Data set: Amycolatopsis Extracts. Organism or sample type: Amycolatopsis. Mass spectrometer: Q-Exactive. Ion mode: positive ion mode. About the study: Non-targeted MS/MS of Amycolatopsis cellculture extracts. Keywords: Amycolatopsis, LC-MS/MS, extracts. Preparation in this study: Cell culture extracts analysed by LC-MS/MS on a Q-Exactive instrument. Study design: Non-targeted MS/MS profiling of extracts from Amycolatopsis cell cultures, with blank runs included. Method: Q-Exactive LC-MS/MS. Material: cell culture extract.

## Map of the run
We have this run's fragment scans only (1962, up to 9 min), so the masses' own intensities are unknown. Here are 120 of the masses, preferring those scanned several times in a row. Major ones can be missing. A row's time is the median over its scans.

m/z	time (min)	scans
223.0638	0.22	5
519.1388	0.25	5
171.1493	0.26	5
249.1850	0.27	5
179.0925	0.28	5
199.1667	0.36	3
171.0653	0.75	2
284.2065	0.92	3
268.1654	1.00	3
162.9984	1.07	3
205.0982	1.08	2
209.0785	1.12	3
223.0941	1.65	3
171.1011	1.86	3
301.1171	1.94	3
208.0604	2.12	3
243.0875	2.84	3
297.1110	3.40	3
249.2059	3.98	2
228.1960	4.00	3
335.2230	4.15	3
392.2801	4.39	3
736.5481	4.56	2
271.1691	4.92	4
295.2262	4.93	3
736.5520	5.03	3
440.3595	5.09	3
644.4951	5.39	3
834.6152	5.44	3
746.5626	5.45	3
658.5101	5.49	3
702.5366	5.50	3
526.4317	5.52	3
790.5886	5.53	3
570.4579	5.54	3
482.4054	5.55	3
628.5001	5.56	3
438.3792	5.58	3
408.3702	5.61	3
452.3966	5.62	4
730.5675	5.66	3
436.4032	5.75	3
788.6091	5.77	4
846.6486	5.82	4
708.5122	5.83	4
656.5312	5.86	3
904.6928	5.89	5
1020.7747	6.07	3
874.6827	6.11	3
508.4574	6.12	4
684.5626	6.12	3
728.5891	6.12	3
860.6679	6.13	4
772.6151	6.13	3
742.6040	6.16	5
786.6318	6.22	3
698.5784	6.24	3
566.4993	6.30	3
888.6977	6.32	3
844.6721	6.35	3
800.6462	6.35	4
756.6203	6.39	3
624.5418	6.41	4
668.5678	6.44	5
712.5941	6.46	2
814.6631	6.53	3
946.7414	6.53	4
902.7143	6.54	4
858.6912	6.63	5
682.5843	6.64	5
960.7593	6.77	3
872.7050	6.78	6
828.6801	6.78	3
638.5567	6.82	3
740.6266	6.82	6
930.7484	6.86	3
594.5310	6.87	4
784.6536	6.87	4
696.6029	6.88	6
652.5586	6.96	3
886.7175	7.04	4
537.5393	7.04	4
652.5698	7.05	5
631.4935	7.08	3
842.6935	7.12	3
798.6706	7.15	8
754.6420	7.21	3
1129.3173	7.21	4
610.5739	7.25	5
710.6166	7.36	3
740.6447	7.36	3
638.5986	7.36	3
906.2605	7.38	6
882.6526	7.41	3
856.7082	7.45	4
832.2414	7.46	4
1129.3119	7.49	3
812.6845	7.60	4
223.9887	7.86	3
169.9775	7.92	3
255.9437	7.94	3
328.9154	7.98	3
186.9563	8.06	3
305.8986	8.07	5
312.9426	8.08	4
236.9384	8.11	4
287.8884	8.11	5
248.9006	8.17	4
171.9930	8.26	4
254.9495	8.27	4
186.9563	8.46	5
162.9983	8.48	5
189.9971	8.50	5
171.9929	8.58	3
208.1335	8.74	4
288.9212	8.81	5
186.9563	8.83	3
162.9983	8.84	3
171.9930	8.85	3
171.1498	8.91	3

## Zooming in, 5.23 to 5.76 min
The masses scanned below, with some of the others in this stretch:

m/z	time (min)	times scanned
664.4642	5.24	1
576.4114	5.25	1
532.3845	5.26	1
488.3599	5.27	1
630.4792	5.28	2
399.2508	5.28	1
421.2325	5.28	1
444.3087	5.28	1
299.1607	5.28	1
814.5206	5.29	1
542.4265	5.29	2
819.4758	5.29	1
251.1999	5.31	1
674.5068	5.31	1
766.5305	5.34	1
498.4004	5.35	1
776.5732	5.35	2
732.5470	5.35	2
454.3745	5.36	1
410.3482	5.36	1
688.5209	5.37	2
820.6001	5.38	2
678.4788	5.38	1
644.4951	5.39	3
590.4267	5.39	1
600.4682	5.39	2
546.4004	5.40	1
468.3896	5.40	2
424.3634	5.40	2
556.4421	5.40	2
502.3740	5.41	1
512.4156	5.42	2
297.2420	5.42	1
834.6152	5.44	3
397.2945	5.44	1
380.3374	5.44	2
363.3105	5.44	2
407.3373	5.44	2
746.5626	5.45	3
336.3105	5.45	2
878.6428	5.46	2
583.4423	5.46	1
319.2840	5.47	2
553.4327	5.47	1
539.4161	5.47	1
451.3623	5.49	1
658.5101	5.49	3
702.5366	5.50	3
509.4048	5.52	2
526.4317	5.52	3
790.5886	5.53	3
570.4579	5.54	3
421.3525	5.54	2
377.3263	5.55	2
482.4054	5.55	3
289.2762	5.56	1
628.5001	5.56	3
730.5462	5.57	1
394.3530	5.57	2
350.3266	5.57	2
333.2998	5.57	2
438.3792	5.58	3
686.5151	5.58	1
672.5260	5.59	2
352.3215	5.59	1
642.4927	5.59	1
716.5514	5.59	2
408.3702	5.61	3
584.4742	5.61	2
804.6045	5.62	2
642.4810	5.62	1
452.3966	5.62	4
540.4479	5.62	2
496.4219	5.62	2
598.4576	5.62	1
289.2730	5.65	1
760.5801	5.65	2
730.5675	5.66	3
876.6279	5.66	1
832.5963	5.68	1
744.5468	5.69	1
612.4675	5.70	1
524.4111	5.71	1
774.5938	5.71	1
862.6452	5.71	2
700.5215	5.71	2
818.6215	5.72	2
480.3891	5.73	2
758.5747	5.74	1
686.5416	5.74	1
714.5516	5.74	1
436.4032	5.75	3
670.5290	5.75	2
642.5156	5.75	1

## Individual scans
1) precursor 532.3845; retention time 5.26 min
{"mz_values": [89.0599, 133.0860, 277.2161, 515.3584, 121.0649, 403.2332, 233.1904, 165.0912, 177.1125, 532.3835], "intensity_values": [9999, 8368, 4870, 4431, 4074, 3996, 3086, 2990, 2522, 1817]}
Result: [M+NH4]+ of C28H50O8, probably CC(C)(C)CC(C)(C)c1ccc(OCCOCCOCCOCCOCCOCCOCCO)cc1. Estimated probability 0.79. Likely class: Benzene and substituted derivatives.
Structure candidates for C28H50O8 [M+NH4]+, most likely first: CC(C)(C)CC(C)(C)c1ccc(OCCOCCOCCOCCOCCOCCOCCO)cc1: 79%; other: 21%
Peak assignments: 121.0649 = C8H9O+; 165.0912 = C10H13O2+; 233.1904 = C16H25O+ from *CCOc1ccc(C(C)(C)CC(C)(C)C)cc1; 277.2161 = C18H29O2+ from *CCOCCOc1ccc(C(C)(C)CC(C)(C)C)cc1; 403.2332 = C20H35O8+ from *c1ccc(OCCOCCOCCOCCOCCOCCOCCO)cc1; 515.3584 = C28H51O8+ (NH3 lost); 532.3835 = C28H54NO8+ precursor

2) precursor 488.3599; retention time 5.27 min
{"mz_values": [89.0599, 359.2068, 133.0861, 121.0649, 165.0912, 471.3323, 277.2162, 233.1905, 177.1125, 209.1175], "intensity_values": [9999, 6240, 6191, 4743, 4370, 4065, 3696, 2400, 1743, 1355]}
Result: [M+NH4]+ of C26H46O7, probably CC(C)(C)CC(C)(C)c1ccc(OCCOCCOCCOCCOCCOCCO)cc1. Estimated probability 0.78. Likely class: Benzene and substituted derivatives.
Structure candidates for C26H46O7 [M+NH4]+, most likely first: CC(C)(C)CC(C)(C)c1ccc(OCCOCCOCCOCCOCCOCCO)cc1: 78%; other: 22%
Peak assignments: 121.0649 = C8H9O+; 165.0912 = C10H13O2+; 209.1175 = C12H17O3+; 233.1905 = C16H25O+ from *CCOc1ccc(C(C)(C)CC(C)(C)C)cc1; 359.2068 = C18H31O7+ from *c1ccc(OCCOCCOCCOCCOCCOCCO)cc1; 471.3323 = C26H47O7+ (NH3 lost)

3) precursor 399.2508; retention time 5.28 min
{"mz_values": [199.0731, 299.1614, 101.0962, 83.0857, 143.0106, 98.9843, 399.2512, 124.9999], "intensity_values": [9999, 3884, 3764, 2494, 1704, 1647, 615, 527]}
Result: C18H39O7P, seen as [M+H]+. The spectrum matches Tri(butoxyethyl)phosphate, CCCCOCCOP(=O)(OCCOCCCC)OCCOCCCC (MSI level 2). Class: Organic phosphoric acids and derivatives.
Peak assignments: 83.0857 = C6H11+; 98.9843 = H4O4P+; 101.0962 = C6H13O+ from *CCOCCCC; 124.9999 = C2H6O4P+; 143.0106 = C2H8O5P+; 199.0731 = C6H16O5P+; 299.1614 = C12H28O6P+ from *OP(=O)(OCCOCCCC)OCCOCCCC; 399.2512 = C18H40O7P+ precursor

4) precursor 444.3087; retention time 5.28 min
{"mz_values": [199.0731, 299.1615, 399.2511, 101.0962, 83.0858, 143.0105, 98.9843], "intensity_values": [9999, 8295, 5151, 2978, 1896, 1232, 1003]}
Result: Ion C20H47NO7P+, likely [M+NH4]+ of C20H43O7P; structure open. Estimated probability 0.85.
Structure candidates for C20H43O7P [M+NH4]+, most likely first: CCCCCCOCCOP(=O)(OCCOCCCC)OCCOCCCC (in silico): 10%; other: 90%
Peak assignments: 83.0858 = C6H11+; 98.9843 = H4O4P+; 101.0962 = C6H13O+; 143.0105 = C2H8O5P+; 199.0731 = C6H16O5P+; 299.1615 = C12H28O6P+; 399.2511 = C18H40O7P+ (C2H7N lost)

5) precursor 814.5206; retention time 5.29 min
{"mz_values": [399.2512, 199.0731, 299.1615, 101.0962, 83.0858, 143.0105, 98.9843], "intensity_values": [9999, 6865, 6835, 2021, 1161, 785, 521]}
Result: Elutes with scan 3, and together they fit one molecule, C18H39O7P, as [M+H]+ there and [2M+NH4]+ here. [2M+NH4]+ of C18H39O7P, probably Tri(butoxyethyl)phosphate, CCCCOCCOP(=O)(OCCOCCCC)OCCOCCCC. Estimated probability 0.85. Likely class: Organic phosphoric acids and derivatives. This ion alone may not settle the call.
Peak assignments: 83.0858 = C6H11+; 98.9843 = H4O4P+; 101.0962 = C6H13O+ from *CCOCCCC; 143.0105 = C2H8O5P+; 199.0731 = C6H16O5P+; 299.1615 = C12H28O6P+ from *OP(=O)(OCCOCCCC)OCCOCCCC

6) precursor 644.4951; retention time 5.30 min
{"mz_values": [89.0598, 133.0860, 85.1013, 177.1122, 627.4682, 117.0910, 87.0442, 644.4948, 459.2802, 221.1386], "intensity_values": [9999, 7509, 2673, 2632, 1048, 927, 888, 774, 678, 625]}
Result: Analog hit: Polidocanol | CCCCCCCCCCCCOCCOCCOCCOCCOCCOCCOCCOCCOCCO | [M+NH4]+ | delta +44.0262 | +C2H4O. Likely C32H66O11, observed as [M+NH4]+. The formula is firmer than the structure.
Peak assignments: 85.1013 = C6H13+; 87.0442 = C4H7O2+; 89.0598 = C4H9O2+; 117.0910 = C6H13O2+; 133.0860 = C6H13O3+; 177.1122 = C8H17O4+; 221.1386 = C10H21O5+; 459.2802 = C20H43O11+; 627.4682 = C32H67O11+ (NH3 lost); 644.4948 = C32H70NO11+ precursor

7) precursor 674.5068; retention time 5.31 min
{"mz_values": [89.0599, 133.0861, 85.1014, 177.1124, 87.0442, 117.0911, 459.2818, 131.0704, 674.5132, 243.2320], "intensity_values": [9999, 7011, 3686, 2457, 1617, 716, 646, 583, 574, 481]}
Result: Tentatively CCCCCCCCCCCOCCOCCOCCOCCOCCOCCOCCOCCOCCOCCOCCO or a related isomer (C33H68O12, [M+NH4]+). Estimated probability 0.61. Likely class: Organooxygen compounds.
Peak assignments: 85.1014 = C6H13+; 87.0442 = C4H7O2+; 89.0599 = C4H9O2+; 117.0911 = C6H13O2+; 131.0704 = C6H11O3+; 133.0861 = C6H13O3+; 177.1124 = C8H17O4+; 243.2320 = C15H31O2+; 459.2818 = C20H43O11+; 674.5132 = C33H72NO12+ precursor

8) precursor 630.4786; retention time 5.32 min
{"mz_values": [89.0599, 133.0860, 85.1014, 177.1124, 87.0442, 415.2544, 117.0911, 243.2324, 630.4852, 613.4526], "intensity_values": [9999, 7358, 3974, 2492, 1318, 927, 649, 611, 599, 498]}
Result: Tentatively CCCCCCCCCCCOCCOCCOCCOCCOCCOCCOCCOCCOCCOCCO or a related isomer (C31H64O11, [M+NH4]+). Estimated probability 0.57. Likely class: Organooxygen compounds.
Peak assignments: 85.1014 = C6H13+; 87.0442 = C4H7O2+; 89.0599 = C4H9O2+; 117.0911 = C6H13O2+; 133.0860 = C6H13O3+; 177.1124 = C8H17O4+; 243.2324 = C15H31O2+; 415.2544 = C18H39O10+; 613.4526 = C31H65O11+ (NH3 lost); 630.4852 = C31H68NO11+ precursor

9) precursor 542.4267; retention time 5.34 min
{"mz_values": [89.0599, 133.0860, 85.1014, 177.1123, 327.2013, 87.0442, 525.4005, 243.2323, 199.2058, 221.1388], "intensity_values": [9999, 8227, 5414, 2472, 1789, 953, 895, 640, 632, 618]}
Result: Level 3: related to the [M+NH4]+ ion of Polidocanol, CCCCCCCCCCCCOCCOCCOCCOCCOCCOCCOCCOCCOCCO, with -C3H6O (-58.0419 Da). Likely C27H56O9, observed as [M+NH4]+. The link is tentative.
Peak assignments: 85.1014 = C6H13+; 87.0442 = C4H7O2+; 89.0599 = C4H9O2+; 133.0860 = C6H13O3+; 177.1123 = C8H17O4+; 199.2058 = C13H27O+; 221.1388 = C10H21O5+; 243.2323 = C15H31O2+; 327.2013 = C14H31O8+; 525.4005 = C27H57O9+ (NH3 lost)

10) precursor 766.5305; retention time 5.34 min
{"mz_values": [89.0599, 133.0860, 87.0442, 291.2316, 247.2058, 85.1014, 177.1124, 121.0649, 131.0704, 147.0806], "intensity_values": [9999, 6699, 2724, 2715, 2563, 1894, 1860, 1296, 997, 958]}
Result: Tentatively CCCCCCCCCc1ccc(OCCOCCOCCOCCOCCOCCOCCOCCOCCOCCOCCOCCO)cc1 or a related isomer (C39H72O13, [M+NH4]+). Estimated probability 0.52.
Structure candidates for C39H72O13 [M+NH4]+, most likely first: CCCCCCCCCc1ccc(OCCOCCOCCOCCOCCOCCOCCOCCOCCOCCOCCOCCO)cc1: 33%; CCCCCCC(C)(C)c1ccc(OCCOCCOCCOCCOCCOCCOCCOCCOCCOCCOCCOCCO)cc1: 4%; other: 63%
Peak assignments: 85.1014 = C6H13+; 87.0442 = C4H7O2+; 89.0599 = C4H9O2+; 121.0649 = C8H9O+; 131.0704 = C6H11O3+; 133.0860 = C6H13O3+; 147.0806 = C10H11O+; 177.1124 = C8H17O4+; 247.2058 = C17H27O+; 291.2316 = C19H31O2+

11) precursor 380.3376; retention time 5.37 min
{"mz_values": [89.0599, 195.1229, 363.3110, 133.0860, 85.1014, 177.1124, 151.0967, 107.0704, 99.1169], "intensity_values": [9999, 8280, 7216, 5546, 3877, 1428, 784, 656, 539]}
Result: [M+NH4]+ of C20H42O5; probably 3,6,9,12-Tetraoxatetracosan-1-ol, CCCCCCCCCCCCOCCOCCOCCOCCO or a near isomer. Estimated probability 0.83. Likely class: Organooxygen compounds.
Peak assignments: 85.1014 = C6H13+; 99.1169 = C7H15+; 107.0704 = C4H11O3+; 151.0967 = C6H15O4+; 195.1229 = C8H19O5+; 363.3110 = C20H43O5+ (NH3 lost)

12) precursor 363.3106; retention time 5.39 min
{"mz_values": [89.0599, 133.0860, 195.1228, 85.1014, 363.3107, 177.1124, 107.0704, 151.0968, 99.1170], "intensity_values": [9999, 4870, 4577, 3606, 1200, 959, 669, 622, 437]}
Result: Elutes with scan 11, and together they fit one molecule, C20H42O5, as [M+NH4]+ there and [M+H]+ here. So this ion is probably C20H43O5+.
Peak assignments: 85.1014 = C6H13+; 99.1170 = C7H15+; 107.0704 = C4H11O3+; 151.0968 = C6H15O4+; 195.1228 = C8H19O5+; 363.3107 = C20H43O5+ precursor

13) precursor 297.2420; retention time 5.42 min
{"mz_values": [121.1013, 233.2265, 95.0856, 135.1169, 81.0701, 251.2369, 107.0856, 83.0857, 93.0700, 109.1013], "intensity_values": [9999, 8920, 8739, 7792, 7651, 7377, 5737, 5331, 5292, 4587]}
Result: The ion is C18H33O3+. Estimated probability 1.00.
Peak assignments: 81.0701 = C6H9+; 83.0857 = C6H11+; 93.0700 = C7H9+; 95.0856 = C7H11+; 107.0856 = C8H11+; 109.1013 = C8H13+; 121.1013 = C9H13+; 135.1169 = C10H15+; 233.2265 = C17H29+ (CH2O2 + H2O lost); 251.2369 = C17H31O+ (CH2O2 lost)

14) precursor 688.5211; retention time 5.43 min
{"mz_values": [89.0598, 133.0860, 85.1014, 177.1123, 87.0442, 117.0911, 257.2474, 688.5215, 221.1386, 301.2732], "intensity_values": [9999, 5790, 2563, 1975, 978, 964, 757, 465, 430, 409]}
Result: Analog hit: Polidocanol | CCCCCCCCCCCCOCCOCCOCCOCCOCCOCCOCCOCCOCCO | [M+NH4]+ | delta +88.0524 | +C4H8O2. So [M+NH4]+ of C34H70O12. The formula is firmer than the structure.
Peak assignments: 85.1014 = C6H13+; 87.0442 = C4H7O2+; 89.0598 = C4H9O2+; 117.0911 = C6H13O2+; 133.0860 = C6H13O3+; 177.1123 = C8H17O4+; 221.1386 = C10H21O5+; 257.2474 = C16H33O2+; 301.2732 = C18H37O3+; 688.5215 = C34H74NO12+ precursor

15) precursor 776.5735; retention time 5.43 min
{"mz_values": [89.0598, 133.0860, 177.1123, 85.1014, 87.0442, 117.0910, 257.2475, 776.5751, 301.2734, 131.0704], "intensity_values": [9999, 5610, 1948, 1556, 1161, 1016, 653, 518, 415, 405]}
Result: Ion C38H82NO14+, likely [M+NH4]+ of C38H78O14; structure open. Estimated probability 0.91. Likely class: Organooxygen compounds.
Peak assignments: 85.1014 = C6H13+; 87.0442 = C4H7O2+; 89.0598 = C4H9O2+; 117.0910 = C6H13O2+; 131.0704 = C6H11O3+; 133.0860 = C6H13O3+; 177.1123 = C8H17O4+; 257.2475 = C16H33O2+; 301.2734 = C18H37O3+; 776.5751 = C38H82NO14+ precursor

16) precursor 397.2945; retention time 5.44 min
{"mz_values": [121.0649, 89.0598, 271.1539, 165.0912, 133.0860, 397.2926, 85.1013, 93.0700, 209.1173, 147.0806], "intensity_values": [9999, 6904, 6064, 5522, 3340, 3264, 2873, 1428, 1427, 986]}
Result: Ion C23H41O5+, likely [M+H]+ of C23H40O5; structure open. Estimated probability 1.00.
Structure candidates for C23H40O5 [M+H]+, most likely first: CCCCCCC(C)(C)c1ccc(OCCOCCOCCOCCO)cc1: 25%; nonoxynol 4, CCCCCCCCCc1ccc(OCCOCCOCCOCCO)cc1: 19%; other: 56%
Peak assignments: 85.1013 = C6H13+; 93.0700 = C7H9+; 121.0649 = C8H9O+; 147.0806 = C10H11O+; 165.0912 = C10H13O2+; 209.1173 = C12H17O3+; 271.1539 = C14H23O5+; 397.2926 = C23H41O5+ precursor

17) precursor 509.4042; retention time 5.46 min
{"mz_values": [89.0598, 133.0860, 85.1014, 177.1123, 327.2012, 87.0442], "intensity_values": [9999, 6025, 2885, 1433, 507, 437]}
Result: Ion C27H57O8+, likely [M+H]+ of C27H56O8; structure open. Estimated probability 0.99. Likely class: Organooxygen compounds.
Structure candidates for C27H56O8 [M+H]+, most likely first: CCCCCCCCCCCCCOCCOCCOCCOCCOCCOCCOCCO: 13%; CC(C)CCCCCCCCCCOCCOCCOCCOCCOCCOCCOCCO: 9%; other: 78%
Peak assignments: 85.1014 = C6H13+; 87.0442 = C4H7O2+; 327.2012 = C14H31O8+

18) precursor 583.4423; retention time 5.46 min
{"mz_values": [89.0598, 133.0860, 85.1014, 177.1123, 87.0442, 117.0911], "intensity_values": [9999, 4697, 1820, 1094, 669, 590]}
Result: [M+H]+ of C30H62O10; probably Polidocanol, CCCCCCCCCCCCOCCOCCOCCOCCOCCOCCOCCOCCOCCO or a near isomer. Estimated probability 0.83.
Peak assignments: 85.1014 = C6H13+; 87.0442 = C4H7O2+; 89.0598 = C4H9O2+; 117.0911 = C6H13O2+; 133.0860 = C6H13O3+; 177.1123 = C8H17O4+

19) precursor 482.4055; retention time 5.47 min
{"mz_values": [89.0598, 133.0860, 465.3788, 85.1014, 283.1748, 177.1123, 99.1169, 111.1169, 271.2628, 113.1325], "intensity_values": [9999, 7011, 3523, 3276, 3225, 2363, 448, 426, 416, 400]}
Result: Ion C25H56NO7+, likely [M+NH4]+ of C25H52O7; structure open. Estimated probability 0.99.
Peak assignments: 85.1014 = C6H13+; 99.1169 = C7H15+; 111.1169 = C8H15+; 113.1325 = C8H17+; 283.1748 = C12H27O7+; 465.3788 = C25H53O7+ (NH3 lost)

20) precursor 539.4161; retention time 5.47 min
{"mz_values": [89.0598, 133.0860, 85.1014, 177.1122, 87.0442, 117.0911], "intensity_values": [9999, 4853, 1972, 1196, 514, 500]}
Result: [M+H]+ of C28H58O9; probably Octaethylene glycol monododecyl ether, CCCCCCCCCCCCOCCOCCOCCOCCOCCOCCOCCOCCO or a near isomer. Estimated probability 0.77.
Peak assignments: 85.1014 = C6H13+; 87.0442 = C4H7O2+; 89.0598 = C4H9O2+; 117.0911 = C6H13O2+; 133.0860 = C6H13O3+; 177.1122 = C8H17O4+

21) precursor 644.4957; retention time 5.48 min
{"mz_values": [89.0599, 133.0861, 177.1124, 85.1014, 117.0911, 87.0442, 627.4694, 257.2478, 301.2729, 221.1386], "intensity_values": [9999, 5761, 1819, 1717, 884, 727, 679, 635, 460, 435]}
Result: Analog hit: Polidocanol | CCCCCCCCCCCCOCCOCCOCCOCCOCCOCCOCCOCCOCCO | [M+NH4]+ | delta +44.0262 | +C2H4O. Formula C32H66O11, [M+NH4]+. The link is tentative.
Peak assignments: 85.1014 = C6H13+; 87.0442 = C4H7O2+; 89.0599 = C4H9O2+; 117.0911 = C6H13O2+; 133.0861 = C6H13O3+; 177.1124 = C8H17O4+; 221.1386 = C10H21O5+; 257.2478 = C16H33O2+; 301.2729 = C18H37O3+; 627.4694 = C32H67O11+ (NH3 lost)

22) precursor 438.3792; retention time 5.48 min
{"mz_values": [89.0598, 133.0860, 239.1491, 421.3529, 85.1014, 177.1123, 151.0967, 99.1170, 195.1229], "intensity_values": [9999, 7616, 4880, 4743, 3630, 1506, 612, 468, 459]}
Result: Ion C23H52NO6+, likely [M+NH4]+ of C23H48O6; structure open. Estimated probability 0.99. Likely class: Organooxygen compounds.
Peak assignments: 85.1014 = C6H13+; 99.1170 = C7H15+; 151.0967 = C6H15O4+; 195.1229 = C8H19O5+; 239.1491 = C10H23O6+; 421.3529 = C23H49O6+ (NH3 lost)

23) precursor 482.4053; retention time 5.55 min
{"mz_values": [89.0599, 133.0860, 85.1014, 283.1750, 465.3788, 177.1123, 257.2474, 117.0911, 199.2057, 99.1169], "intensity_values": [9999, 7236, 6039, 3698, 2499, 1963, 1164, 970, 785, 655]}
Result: Ion C25H56NO7+, likely [M+NH4]+ of C25H52O7; structure open. Estimated probability 0.98.
Peak assignments: 85.1014 = C6H13+; 99.1169 = C7H15+; 117.0911 = C6H13O2+; 199.2057 = C13H27O+; 257.2474 = C16H33O2+; 283.1750 = C12H27O7+; 465.3788 = C25H53O7+ (NH3 lost)

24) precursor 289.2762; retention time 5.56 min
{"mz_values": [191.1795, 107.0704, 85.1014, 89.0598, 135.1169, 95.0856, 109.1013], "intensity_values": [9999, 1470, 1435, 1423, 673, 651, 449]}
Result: Tentative composition C17H37O3+. This scan alone may not settle the call. Estimated probability 0.72.
Peak assignments: 85.1014 = C6H13+; 95.0856 = C7H11+; 107.0704 = C4H11O3+; 109.1013 = C8H13+; 135.1169 = C10H15+; 191.1795 = C14H23+

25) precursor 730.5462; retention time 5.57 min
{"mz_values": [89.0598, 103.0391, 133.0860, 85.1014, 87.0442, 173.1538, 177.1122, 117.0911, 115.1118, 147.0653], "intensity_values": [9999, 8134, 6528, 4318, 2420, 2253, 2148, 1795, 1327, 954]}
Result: Fragments with one fitting formula: 103.0391 C4H7O3+, 89.0598 C4H9O2+, 87.0442 C4H7O2+, 85.1014 C6H13+. Possible markers: 89.0598 (polyethylene glycol unit). Formula candidates: C40H76NO10+ 0.40. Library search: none.

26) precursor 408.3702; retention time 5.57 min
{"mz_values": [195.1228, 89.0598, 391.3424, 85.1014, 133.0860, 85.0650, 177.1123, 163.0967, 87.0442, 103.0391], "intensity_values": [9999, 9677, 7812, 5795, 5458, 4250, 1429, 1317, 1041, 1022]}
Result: Ion C22H50NO5+, likely [M+NH4]+ of C22H46O5; structure open. Estimated probability 0.98.
Structure candidates for C22H46O5 [M+NH4]+, most likely first: 2-[2-[2-(2-tetradecoxyethoxy)ethoxy]ethoxy]ethanol, CCCCCCCCCCCCCCOCCOCCOCCOCCO: 41%; other: 59%
Peak assignments: 85.0650 = C5H9O+; 85.1014 = C6H13+; 87.0442 = C4H7O2+; 103.0391 = C4H7O3+; 163.0967 = C7H15O4+; 195.1228 = C8H19O5+; 391.3424 = C22H47O5+ (NH3 lost)

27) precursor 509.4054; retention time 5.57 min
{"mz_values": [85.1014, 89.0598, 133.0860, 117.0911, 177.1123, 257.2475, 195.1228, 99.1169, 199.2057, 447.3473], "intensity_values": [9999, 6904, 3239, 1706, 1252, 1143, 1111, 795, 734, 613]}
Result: Ion C27H57O8+, likely [M+H]+ of C27H56O8; structure open. Estimated probability 0.94.
Structure candidates for C27H56O8 [M+H]+, most likely first: CCCCCCCCCCCCCOCCOCCOCCOCCOCCOCCOCCO: 13%; CC(C)CCCCCCCCCCOCCOCCOCCOCCOCCOCCOCCO: 9%; other: 78%
Peak assignments: 85.1014 = C6H13+; 99.1169 = C7H15+; 117.0911 = C6H13O2+; 195.1228 = C8H19O5+; 199.2057 = C13H27O+; 257.2475 = C16H33O2+

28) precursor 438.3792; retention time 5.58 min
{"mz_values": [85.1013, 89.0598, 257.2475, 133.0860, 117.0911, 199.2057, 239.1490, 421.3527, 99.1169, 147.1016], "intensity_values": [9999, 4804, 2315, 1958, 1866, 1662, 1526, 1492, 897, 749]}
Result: Ion C23H52NO6+, likely [M+NH4]+ of C23H48O6; structure open. Estimated probability 0.99. Likely class: Organooxygen compounds.
Structure candidates for C23H48O6 [M+NH4]+, most likely first: CCCCCCCCCCOCC(C)OCC(C)OCC(C)OCCOCCO (in silico): 17%; other: 83%
Peak assignments: 85.1013 = C6H13+; 99.1169 = C7H15+; 117.0911 = C6H13O2+; 147.1016 = C7H15O3+; 199.2057 = C13H27O+; 239.1490 = C10H23O6+; 421.3527 = C23H49O6+ (NH3 lost)

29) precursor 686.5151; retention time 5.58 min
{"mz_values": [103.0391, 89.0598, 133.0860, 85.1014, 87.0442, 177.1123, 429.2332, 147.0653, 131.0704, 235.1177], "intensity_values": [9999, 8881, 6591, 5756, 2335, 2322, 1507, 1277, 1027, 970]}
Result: Fragments with one fitting formula: 103.0391 C4H7O3+, 89.0598 C4H9O2+, 87.0442 C4H7O2+, 85.1014 C6H13+. Possible markers: 89.0598 (polyethylene glycol unit). No formula scored well. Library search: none.

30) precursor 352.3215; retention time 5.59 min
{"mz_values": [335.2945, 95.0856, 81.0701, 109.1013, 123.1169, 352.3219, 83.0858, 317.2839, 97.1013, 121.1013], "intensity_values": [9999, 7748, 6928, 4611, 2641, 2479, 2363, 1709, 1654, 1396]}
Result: Ion C22H42NO2+, likely [M+NH4]+ of C22H38O2; structure open. Estimated probability 0.78.
Peak assignments: 81.0701 = C6H9+; 83.0858 = C6H11+; 95.0856 = C7H11+; 97.1013 = C7H13+; 109.1013 = C8H13+; 121.1013 = C9H13+; 123.1169 = C9H15+; 317.2839 = C22H37O+ (H2O + NH3 lost); 335.2945 = C22H39O2+ (NH3 lost); 352.3219 = C22H42NO2+ precursor

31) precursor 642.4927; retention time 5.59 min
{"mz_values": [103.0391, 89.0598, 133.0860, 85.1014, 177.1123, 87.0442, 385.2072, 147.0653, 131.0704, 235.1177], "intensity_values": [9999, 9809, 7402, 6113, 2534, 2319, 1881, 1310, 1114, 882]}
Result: Tentative composition C36H68NO8+. Estimated probability 0.59.
Peak assignments: 85.1014 = C6H13+; 87.0442 = C4H7O2+; 103.0391 = C4H7O3+; 131.0704 = C6H11O3+; 147.0653 = C6H11O4+; 235.1177 = C10H19O6+; 385.2072 = C19H31NO7+•

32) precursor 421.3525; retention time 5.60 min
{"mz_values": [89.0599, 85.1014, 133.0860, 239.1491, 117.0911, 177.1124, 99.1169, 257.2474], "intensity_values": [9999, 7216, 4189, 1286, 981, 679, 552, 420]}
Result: Comes out with scan 22, and together they fit one molecule, C23H48O6, as [M+NH4]+ there and [M+H]+ here. So this ion is probably C23H49O6+.
Peak assignments: 85.1014 = C6H13+; 99.1169 = C7H15+; 117.0911 = C6H13O2+; 239.1491 = C10H23O6+

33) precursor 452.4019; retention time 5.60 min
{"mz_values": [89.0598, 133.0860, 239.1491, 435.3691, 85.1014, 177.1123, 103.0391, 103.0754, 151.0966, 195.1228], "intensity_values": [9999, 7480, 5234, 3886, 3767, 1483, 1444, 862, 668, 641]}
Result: Fragments with one fitting formula: 103.0391 C4H7O3+, 89.0598 C4H9O2+, 85.1014 C6H13+. Possible markers: 89.0598 (polyethylene glycol unit). No formula scored well. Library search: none.

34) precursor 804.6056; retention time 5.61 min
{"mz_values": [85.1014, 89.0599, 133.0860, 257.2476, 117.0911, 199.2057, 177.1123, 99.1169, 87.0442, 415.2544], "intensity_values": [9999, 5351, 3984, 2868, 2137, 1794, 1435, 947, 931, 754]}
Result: Ion C40H86NO14+, likely [M+NH4]+ of C40H82O14; structure open. Estimated probability 0.74. Likely class: Organooxygen compounds.
Structure candidates for C40H82O14 [M+NH4]+, most likely first: CCCCCCCCCCOCC(C)OCC(C)OCC(C)OCC(C)OCCOCCOCCOCCOCCOCCOCCOCCOCCO (in silico): 22%; other: 78%
Peak assignments: 85.1014 = C6H13+; 87.0442 = C4H7O2+; 89.0599 = C4H9O2+; 99.1169 = C7H15+; 117.0911 = C6H13O2+; 133.0860 = C6H13O3+; 177.1123 = C8H17O4+; 199.2057 = C13H27O+; 257.2476 = C16H33O2+; 415.2544 = C18H39O10+

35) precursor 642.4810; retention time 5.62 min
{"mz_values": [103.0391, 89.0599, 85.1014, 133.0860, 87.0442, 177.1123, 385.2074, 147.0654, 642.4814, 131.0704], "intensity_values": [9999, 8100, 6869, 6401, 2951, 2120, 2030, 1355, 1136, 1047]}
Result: Tentatively CCCCCCCCCCCCCCOCCOCCOCCOCCOCCOCCOCCOCCOCC(=O)O or a related isomer (C32H64O11, [M+NH4]+). Estimated probability 0.58. Likely class: Carboxylic acids and derivatives.
Peak assignments: 85.1014 = C6H13+; 87.0442 = C4H7O2+; 89.0599 = C4H9O2+; 103.0391 = C4H7O3+; 131.0704 = C6H11O3+; 133.0860 = C6H13O3+; 147.0654 = C6H11O4+; 177.1123 = C8H17O4+; 385.2074 = C16H33O10+; 642.4814 = C32H68NO11+ precursor

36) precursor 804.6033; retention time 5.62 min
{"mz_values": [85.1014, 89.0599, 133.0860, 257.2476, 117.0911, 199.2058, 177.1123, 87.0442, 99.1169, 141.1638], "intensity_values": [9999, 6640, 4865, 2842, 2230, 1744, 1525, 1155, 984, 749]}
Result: Ion C40H86NO14+, likely [M+NH4]+ of C40H82O14; structure open. Estimated probability 0.74. Likely class: Organooxygen compounds.
Structure candidates for C40H82O14 [M+NH4]+, most likely first: CCCCCCCCCCOCC(C)OCC(C)OCC(C)OCC(C)OCCOCCOCCOCCOCCOCCOCCOCCOCCO (in silico): 22%; other: 78%
Peak assignments: 85.1014 = C6H13+; 87.0442 = C4H7O2+; 89.0599 = C4H9O2+; 99.1169 = C7H15+; 117.0911 = C6H13O2+; 133.0860 = C6H13O3+; 141.1638 = C10H21+; 177.1123 = C8H17O4+; 199.2058 = C13H27O+; 257.2476 = C16H33O2+

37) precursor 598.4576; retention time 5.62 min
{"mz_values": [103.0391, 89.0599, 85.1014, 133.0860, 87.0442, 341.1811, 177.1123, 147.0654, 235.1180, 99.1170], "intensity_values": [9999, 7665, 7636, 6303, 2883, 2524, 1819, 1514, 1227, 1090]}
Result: [M+NH4]+ of C30H60O10; probably CCCCCCCCCCCCCCOCCOCCOCCOCCOCCOCCOCCOCC(=O)O or a near isomer. Estimated probability 0.71. Likely class: Carboxylic acids and derivatives.
Peak assignments: 85.1014 = C6H13+; 87.0442 = C4H7O2+; 89.0599 = C4H9O2+; 99.1170 = C7H15+; 103.0391 = C4H7O3+; 133.0860 = C6H13O3+; 147.0654 = C6H11O4+; 177.1123 = C8H17O4+; 235.1180 = C10H19O6+; 341.1811 = C14H29O9+

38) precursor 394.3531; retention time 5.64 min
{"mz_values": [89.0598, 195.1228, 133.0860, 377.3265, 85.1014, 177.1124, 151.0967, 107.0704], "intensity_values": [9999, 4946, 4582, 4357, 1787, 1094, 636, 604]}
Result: Ion C21H48NO5+, likely [M+NH4]+ of C21H44O5; structure open. Estimated probability 0.99. Likely class: Organooxygen compounds.
Structure candidates for C21H44O5 [M+NH4]+, most likely first: 2-[2-[2-(2-tridecoxyethoxy)ethoxy]ethoxy]ethanol, CCCCCCCCCCCCCOCCOCCOCCOCCO: 39%; 2-[2-[2-[2-(11-methyldodecoxy)ethoxy]ethoxy]ethoxy]ethanol, CC(C)CCCCCCCCCCOCCOCCOCCOCCO: 11%; CCCCCCCCCC(C)CCOCCOCCOCCOCCO (in silico): 3%; other: 47%
Peak assignments: 85.1014 = C6H13+; 107.0704 = C4H11O3+; 151.0967 = C6H15O4+; 195.1228 = C8H19O5+; 377.3265 = C21H45O5+ (NH3 lost)

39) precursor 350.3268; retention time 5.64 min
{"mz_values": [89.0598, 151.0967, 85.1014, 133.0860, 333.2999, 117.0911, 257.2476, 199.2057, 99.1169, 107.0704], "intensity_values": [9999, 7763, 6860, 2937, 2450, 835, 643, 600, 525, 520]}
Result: Ion C19H44NO4+, likely [M+NH4]+ of C19H40O4; structure open. Estimated probability 0.94. Likely class: Organooxygen compounds.
Structure candidates for C19H40O4 [M+NH4]+, most likely first: 2-[2-(2-tridecoxyethoxy)ethoxy]ethanol, CCCCCCCCCCCCCOCCOCCOCCO: 46%; 2-[2-[2-(11-methyldodecoxy)ethoxy]ethoxy]ethanol, CC(C)CCCCCCCCCCOCCOCCOCCO: 5%; CCCCCCCCCCCCOCCCOCCOCCO (in silico): 3%; other: 46%
Peak assignments: 85.1014 = C6H13+; 99.1169 = C7H15+; 107.0704 = C4H11O3+; 117.0911 = C6H13O2+; 151.0967 = C6H15O4+; 257.2476 = C16H33O2+; 333.2999 = C19H41O4+ (NH3 lost)

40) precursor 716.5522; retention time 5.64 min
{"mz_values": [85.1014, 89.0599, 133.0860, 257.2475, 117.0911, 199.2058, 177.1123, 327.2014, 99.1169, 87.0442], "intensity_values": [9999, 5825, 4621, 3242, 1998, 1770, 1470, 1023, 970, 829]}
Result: Ion C36H78NO12+, likely [M+NH4]+ of C36H74O12; structure open. Estimated probability 0.79. Likely class: Organooxygen compounds.
Structure candidates for C36H74O12 [M+NH4]+, most likely first: CCCCCCCCCCOCC(C)OCC(C)OCC(C)OCC(C)OCCOCCOCCOCCOCCOCCOCCO (in silico): 18%; other: 82%
Peak assignments: 85.1014 = C6H13+; 87.0442 = C4H7O2+; 89.0599 = C4H9O2+; 99.1169 = C7H15+; 117.0911 = C6H13O2+; 133.0860 = C6H13O3+; 177.1123 = C8H17O4+; 199.2058 = C13H27O+; 257.2475 = C16H33O2+; 327.2014 = C14H31O8+

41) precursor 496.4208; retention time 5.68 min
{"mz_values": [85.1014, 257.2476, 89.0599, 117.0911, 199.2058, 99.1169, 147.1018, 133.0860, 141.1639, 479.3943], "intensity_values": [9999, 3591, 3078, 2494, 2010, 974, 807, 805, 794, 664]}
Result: Ion C26H58NO7+, likely [M+NH4]+ of C26H54O7; structure open. This scan alone may not settle the call. Estimated probability 0.85.
Structure candidates for C26H54O7 [M+NH4]+, most likely first: 3,6,9,12,15,18-Hexaoxadotriacontan-1-ol, CCCCCCCCCCCCCCOCCOCCOCCOCCOCCOCCO: 28%; CCCCCCCCCCCCC(C)OCCOCCOCCOCCOCCOCCO (in silico): 5%; other: 67%
Peak assignments: 85.1014 = C6H13+; 99.1169 = C7H15+; 117.0911 = C6H13O2+; 141.1639 = C10H21+; 147.1018 = C7H15O3+; 199.2058 = C13H27O+; 257.2476 = C16H33O2+; 479.3943 = C26H55O7+ (NH3 lost)

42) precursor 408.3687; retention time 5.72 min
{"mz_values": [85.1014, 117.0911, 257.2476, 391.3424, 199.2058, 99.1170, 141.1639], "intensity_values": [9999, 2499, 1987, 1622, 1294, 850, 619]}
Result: Ion C22H50NO5+, likely [M+NH4]+ of C22H46O5; structure open. Estimated probability 0.95. Likely class: Organooxygen compounds.
Structure candidates for C22H46O5 [M+NH4]+, most likely first: CCCCCCCCCCOCC(C)OCC(C)OCC(C)OCC(C)O: 25%; 2-[2-[2-(2-tetradecoxyethoxy)ethoxy]ethoxy]ethanol, CCCCCCCCCCCCCCOCCOCCOCCOCCO: 14%; 1-[2-[2-[2-(2-butoxyethoxy)ethoxy]ethoxy]ethoxy]decane, CCCCCCCCCCOCCOCCOCCOCCOCCCC: 10%; other: 51%
Peak assignments: 85.1014 = C6H13+; 99.1170 = C7H15+; 117.0911 = C6H13O2+; 141.1639 = C10H21+; 199.2058 = C13H27O+; 391.3424 = C22H47O5+ (NH3 lost)

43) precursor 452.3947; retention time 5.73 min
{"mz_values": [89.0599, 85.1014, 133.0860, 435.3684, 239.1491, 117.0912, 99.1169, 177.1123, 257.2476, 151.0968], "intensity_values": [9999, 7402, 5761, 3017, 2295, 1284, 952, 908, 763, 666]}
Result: Tentatively CCCCCCCCCCCCCCOCCOCCOCCOCCOCCO or a related isomer (C24H50O6, [M+NH4]+). Estimated probability 0.52. Likely class: Organooxygen compounds.
Peak assignments: 85.1014 = C6H13+; 99.1169 = C7H15+; 117.0912 = C6H13O2+; 151.0968 = C6H15O4+; 239.1491 = C10H23O6+; 435.3684 = C24H51O6+ (NH3 lost)

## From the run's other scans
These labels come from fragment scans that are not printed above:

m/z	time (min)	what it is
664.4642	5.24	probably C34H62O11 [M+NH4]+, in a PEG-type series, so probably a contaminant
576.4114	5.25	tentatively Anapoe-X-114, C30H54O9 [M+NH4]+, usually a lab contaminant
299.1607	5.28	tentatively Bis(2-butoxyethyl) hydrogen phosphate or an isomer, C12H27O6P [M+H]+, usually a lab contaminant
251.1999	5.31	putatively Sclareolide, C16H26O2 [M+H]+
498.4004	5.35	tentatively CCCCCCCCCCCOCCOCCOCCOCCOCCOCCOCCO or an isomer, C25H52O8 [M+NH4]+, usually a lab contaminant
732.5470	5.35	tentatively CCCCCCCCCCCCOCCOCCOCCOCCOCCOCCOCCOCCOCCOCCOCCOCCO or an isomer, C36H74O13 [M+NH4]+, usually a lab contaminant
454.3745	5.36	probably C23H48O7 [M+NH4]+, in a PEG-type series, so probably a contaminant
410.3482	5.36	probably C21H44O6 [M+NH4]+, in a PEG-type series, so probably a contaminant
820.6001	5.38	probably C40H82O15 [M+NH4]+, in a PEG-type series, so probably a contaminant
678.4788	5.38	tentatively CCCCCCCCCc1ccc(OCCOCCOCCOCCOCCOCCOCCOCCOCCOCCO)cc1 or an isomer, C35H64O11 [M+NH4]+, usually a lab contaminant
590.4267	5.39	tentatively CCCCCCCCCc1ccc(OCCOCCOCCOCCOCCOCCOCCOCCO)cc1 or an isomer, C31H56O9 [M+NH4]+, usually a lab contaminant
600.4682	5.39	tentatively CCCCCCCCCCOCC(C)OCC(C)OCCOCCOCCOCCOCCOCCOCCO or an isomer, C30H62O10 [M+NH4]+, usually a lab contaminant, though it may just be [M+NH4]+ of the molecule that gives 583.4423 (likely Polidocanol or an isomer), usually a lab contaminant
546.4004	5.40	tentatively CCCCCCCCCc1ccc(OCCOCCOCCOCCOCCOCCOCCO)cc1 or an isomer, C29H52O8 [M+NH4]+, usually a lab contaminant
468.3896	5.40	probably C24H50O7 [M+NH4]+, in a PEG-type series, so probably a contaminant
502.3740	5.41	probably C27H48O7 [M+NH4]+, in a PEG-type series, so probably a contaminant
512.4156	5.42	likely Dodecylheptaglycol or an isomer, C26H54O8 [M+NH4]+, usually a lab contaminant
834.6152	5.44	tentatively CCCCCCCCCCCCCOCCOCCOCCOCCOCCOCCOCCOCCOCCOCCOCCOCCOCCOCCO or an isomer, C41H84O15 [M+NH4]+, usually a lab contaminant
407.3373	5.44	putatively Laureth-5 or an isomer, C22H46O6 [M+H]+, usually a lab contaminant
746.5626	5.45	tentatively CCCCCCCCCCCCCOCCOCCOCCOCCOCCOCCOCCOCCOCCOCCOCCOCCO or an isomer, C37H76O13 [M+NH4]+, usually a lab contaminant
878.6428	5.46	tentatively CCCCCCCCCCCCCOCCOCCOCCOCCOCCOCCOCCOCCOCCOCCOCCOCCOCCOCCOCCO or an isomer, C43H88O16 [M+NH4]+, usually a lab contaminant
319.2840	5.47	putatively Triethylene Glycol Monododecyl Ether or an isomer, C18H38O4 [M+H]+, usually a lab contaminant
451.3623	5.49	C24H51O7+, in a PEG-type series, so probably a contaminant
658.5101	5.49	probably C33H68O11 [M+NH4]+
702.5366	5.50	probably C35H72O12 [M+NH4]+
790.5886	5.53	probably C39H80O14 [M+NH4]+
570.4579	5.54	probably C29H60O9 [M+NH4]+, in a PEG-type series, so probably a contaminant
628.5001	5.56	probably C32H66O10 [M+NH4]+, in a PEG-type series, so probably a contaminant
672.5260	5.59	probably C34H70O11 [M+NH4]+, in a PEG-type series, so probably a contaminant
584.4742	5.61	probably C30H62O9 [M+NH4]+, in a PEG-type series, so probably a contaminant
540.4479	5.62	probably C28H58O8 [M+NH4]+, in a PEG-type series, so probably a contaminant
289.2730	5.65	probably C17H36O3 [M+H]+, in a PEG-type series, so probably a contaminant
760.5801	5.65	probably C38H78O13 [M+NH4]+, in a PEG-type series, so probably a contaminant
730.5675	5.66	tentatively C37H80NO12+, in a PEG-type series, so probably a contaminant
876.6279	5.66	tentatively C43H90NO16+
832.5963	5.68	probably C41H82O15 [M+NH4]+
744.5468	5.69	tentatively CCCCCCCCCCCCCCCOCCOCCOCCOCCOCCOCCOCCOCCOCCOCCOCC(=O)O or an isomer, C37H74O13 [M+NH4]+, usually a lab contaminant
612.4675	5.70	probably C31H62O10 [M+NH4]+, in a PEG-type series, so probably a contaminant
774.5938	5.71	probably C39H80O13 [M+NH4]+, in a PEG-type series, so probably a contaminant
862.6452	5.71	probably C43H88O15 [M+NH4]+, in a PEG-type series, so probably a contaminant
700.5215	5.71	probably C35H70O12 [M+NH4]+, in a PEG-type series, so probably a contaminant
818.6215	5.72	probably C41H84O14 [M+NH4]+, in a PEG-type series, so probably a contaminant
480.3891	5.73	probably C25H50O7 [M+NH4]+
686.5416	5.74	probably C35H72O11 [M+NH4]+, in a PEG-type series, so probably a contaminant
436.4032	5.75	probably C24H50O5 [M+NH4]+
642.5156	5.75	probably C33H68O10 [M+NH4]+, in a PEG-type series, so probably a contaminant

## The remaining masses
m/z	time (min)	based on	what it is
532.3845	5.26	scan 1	likely CC(C)(C)CC(C)(C)c1ccc(OCCOCCOCCOCCOCCOCCOCCO)cc1, C28H50O8 [M+NH4]+, usually a lab contaminant
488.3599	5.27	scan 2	likely CC(C)(C)CC(C)(C)c1ccc(OCCOCCOCCOCCOCCOCCO)cc1, C26H46O7 [M+NH4]+, usually a lab contaminant
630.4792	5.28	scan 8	tentatively CCCCCCCCCCCOCCOCCOCCOCCOCCOCCOCCOCCOCCOCCO or an isomer, C31H64O11 [M+NH4]+, usually a lab contaminant
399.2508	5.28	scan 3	putatively Tri(butoxyethyl)phosphate, C18H39O7P [M+H]+, usually a lab contaminant
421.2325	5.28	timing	probably [M+Na]+ of the molecule that gives 399.2508 (putatively Tri(butoxyethyl)phosphate), usually a lab contaminant
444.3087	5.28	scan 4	probably C20H43O7P [M+NH4]+
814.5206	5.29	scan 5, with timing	probably [2M+NH4]+ of the molecule that gives 399.2508 (putatively Tri(butoxyethyl)phosphate), usually a lab contaminant
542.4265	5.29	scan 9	probably C27H56O9 [M+NH4]+, in a PEG-type series, so probably a contaminant
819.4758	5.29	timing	probably [2M+Na]+ of the molecule that gives 399.2508 (putatively Tri(butoxyethyl)phosphate), usually a lab contaminant
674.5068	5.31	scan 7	tentatively CCCCCCCCCCCOCCOCCOCCOCCOCCOCCOCCOCCOCCOCCOCCO or an isomer, C33H68O12 [M+NH4]+, usually a lab contaminant
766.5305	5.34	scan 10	tentatively CCCCCCCCCc1ccc(OCCOCCOCCOCCOCCOCCOCCOCCOCCOCCOCCOCCO)cc1 or an isomer, C39H72O13 [M+NH4]+, usually a lab contaminant
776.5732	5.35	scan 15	probably C38H78O14 [M+NH4]+, in a PEG-type series, so probably a contaminant
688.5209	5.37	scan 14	probably C34H70O12 [M+NH4]+, in a PEG-type series, so probably a contaminant
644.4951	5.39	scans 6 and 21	probably C32H66O11 [M+NH4]+, in a PEG-type series, so probably a contaminant
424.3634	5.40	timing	probably [M+NH4]+ of the molecule that gives 407.3373 (putatively Laureth-5 or an isomer), usually a lab contaminant
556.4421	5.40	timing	probably [M+NH4]+ of the molecule that gives 539.4161 (likely Octaethylene glycol monododecyl ether or an isomer), usually a lab contaminant
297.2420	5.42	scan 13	C18H33O3+
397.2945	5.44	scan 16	probably C23H40O5 [M+H]+
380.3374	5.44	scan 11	likely 3,6,9,12-Tetraoxatetracosan-1-ol or an isomer, C20H42O5 [M+NH4]+, usually a lab contaminant
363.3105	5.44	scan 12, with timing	probably [M+H]+ of the molecule that gives 380.3374 (likely 3,6,9,12-Tetraoxatetracosan-1-ol or an isomer), usually a lab contaminant
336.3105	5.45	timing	probably [M+NH4]+ of the molecule that gives 319.2840 (putatively Triethylene Glycol Monododecyl Ether or an isomer), usually a lab contaminant
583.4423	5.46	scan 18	likely Polidocanol or an isomer, C30H62O10 [M+H]+, usually a lab contaminant
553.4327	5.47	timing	probably [M+H]+ of the molecule that gives 570.4579 (C29H60O9), in a PEG-type series, so probably a contaminant
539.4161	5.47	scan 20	likely Octaethylene glycol monododecyl ether or an isomer, C28H58O9 [M+H]+, usually a lab contaminant
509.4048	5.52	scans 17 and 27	probably C27H56O8 [M+H]+, in a PEG-type series, so probably a contaminant
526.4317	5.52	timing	probably [M+NH4]+ of the molecule that gives 509.4048 (C27H56O8), in a PEG-type series, so probably a contaminant
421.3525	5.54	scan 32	probably C23H48O6 [M+H]+, in a PEG-type series, so probably a contaminant
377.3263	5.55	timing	probably [M+H]+ of the molecule that gives 394.3530 (C21H44O5), in a PEG-type series, so probably a contaminant
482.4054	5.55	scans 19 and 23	probably C25H52O7 [M+NH4]+, in a PEG-type series, so probably a contaminant
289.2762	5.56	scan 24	tentatively C17H37O3+
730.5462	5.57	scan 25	unassigned
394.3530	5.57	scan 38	probably C21H44O5 [M+NH4]+, in a PEG-type series, so probably a contaminant
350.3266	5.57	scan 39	probably C19H40O4 [M+NH4]+, in a PEG-type series, so probably a contaminant
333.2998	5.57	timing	probably [M+H]+ of the molecule that gives 350.3266 (C19H40O4), in a PEG-type series, so probably a contaminant
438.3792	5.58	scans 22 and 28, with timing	probably [M+NH4]+ of the molecule that gives 421.3525 (C23H48O6), in a PEG-type series, so probably a contaminant
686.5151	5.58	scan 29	unassigned
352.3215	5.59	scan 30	probably C22H38O2 [M+NH4]+
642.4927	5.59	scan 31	tentatively C36H68NO8+
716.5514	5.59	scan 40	probably C36H74O12 [M+NH4]+, in a PEG-type series, so probably a contaminant
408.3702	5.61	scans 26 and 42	probably C22H46O5 [M+NH4]+, in a PEG-type series, so probably a contaminant
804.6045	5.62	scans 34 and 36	probably C40H82O14 [M+NH4]+, in a PEG-type series, so probably a contaminant
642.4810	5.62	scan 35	tentatively CCCCCCCCCCCCCCOCCOCCOCCOCCOCCOCCOCCOCCOCC(=O)O or an isomer, C32H64O11 [M+NH4]+, usually a lab contaminant
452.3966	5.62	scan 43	tentatively CCCCCCCCCCCCCCOCCOCCOCCOCCOCCO or an isomer, C24H50O6 [M+NH4]+, usually a lab contaminant
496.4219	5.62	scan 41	probably C26H54O7 [M+NH4]+, in a PEG-type series, so probably a contaminant
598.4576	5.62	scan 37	likely CCCCCCCCCCCCCCOCCOCCOCCOCCOCCOCCOCCOCC(=O)O or an isomer, C30H60O10 [M+NH4]+, usually a lab contaminant
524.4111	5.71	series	probably an ethoxylated polymer, one of a series with steps of C2H4O
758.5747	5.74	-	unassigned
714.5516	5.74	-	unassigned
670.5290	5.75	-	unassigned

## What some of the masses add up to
- At 5.28 min, 4 masses probably come from one molecule, putatively Tri(butoxyethyl)phosphate (C18H39O7P), usually a lab contaminant: 399.2508 [M+H]+, 421.2325 [M+Na]+, 819.4758 [2M+Na]+ and 814.5206 [2M+NH4]+.
- At 5.44 min, 2 masses probably come from one molecule, likely 3,6,9,12-Tetraoxatetracosan-1-ol or an isomer (C20H42O5), usually a lab contaminant: 380.3374 [M+NH4]+ and 363.3105 [M+H]+.
- At 5.44 min, 2 masses probably come from one molecule, putatively Laureth-5 or an isomer (C22H46O6), usually a lab contaminant: 407.3373 [M+H]+ and 424.3634 [M+NH4]+.
- At 5.47 min, 2 masses probably come from one molecule, putatively Triethylene Glycol Monododecyl Ether or an isomer (C18H38O4), usually a lab contaminant: 319.2840 [M+H]+ and 336.3105 [M+NH4]+.
- At 5.47 min, 2 masses probably come from one molecule, likely Octaethylene glycol monododecyl ether or an isomer (C28H58O9), usually a lab contaminant: 539.4161 [M+H]+ and 556.4421 [M+NH4]+.
- At 5.52 min, 2 masses probably come from one molecule, C27H56O8, in a PEG-type series, so probably a contaminant: 509.4048 [M+H]+ and 526.4317 [M+NH4]+.
- At 5.54 min, 2 masses probably come from one molecule, C29H60O9, in a PEG-type series, so probably a contaminant: 570.4579 [M+NH4]+ and 553.4327 [M+H]+.
- At 5.54 min, 2 masses probably come from one molecule, C23H48O6, in a PEG-type series, so probably a contaminant: 421.3525 [M+H]+ and 438.3792 [M+NH4]+.
- At 5.57 min, 2 masses probably come from one molecule, C21H44O5, in a PEG-type series, so probably a contaminant: 394.3530 [M+NH4]+ and 377.3263 [M+H]+.
- At 5.57 min, 2 masses probably come from one molecule, C19H40O4, in a PEG-type series, so probably a contaminant: 350.3266 [M+NH4]+ and 333.2998 [M+H]+.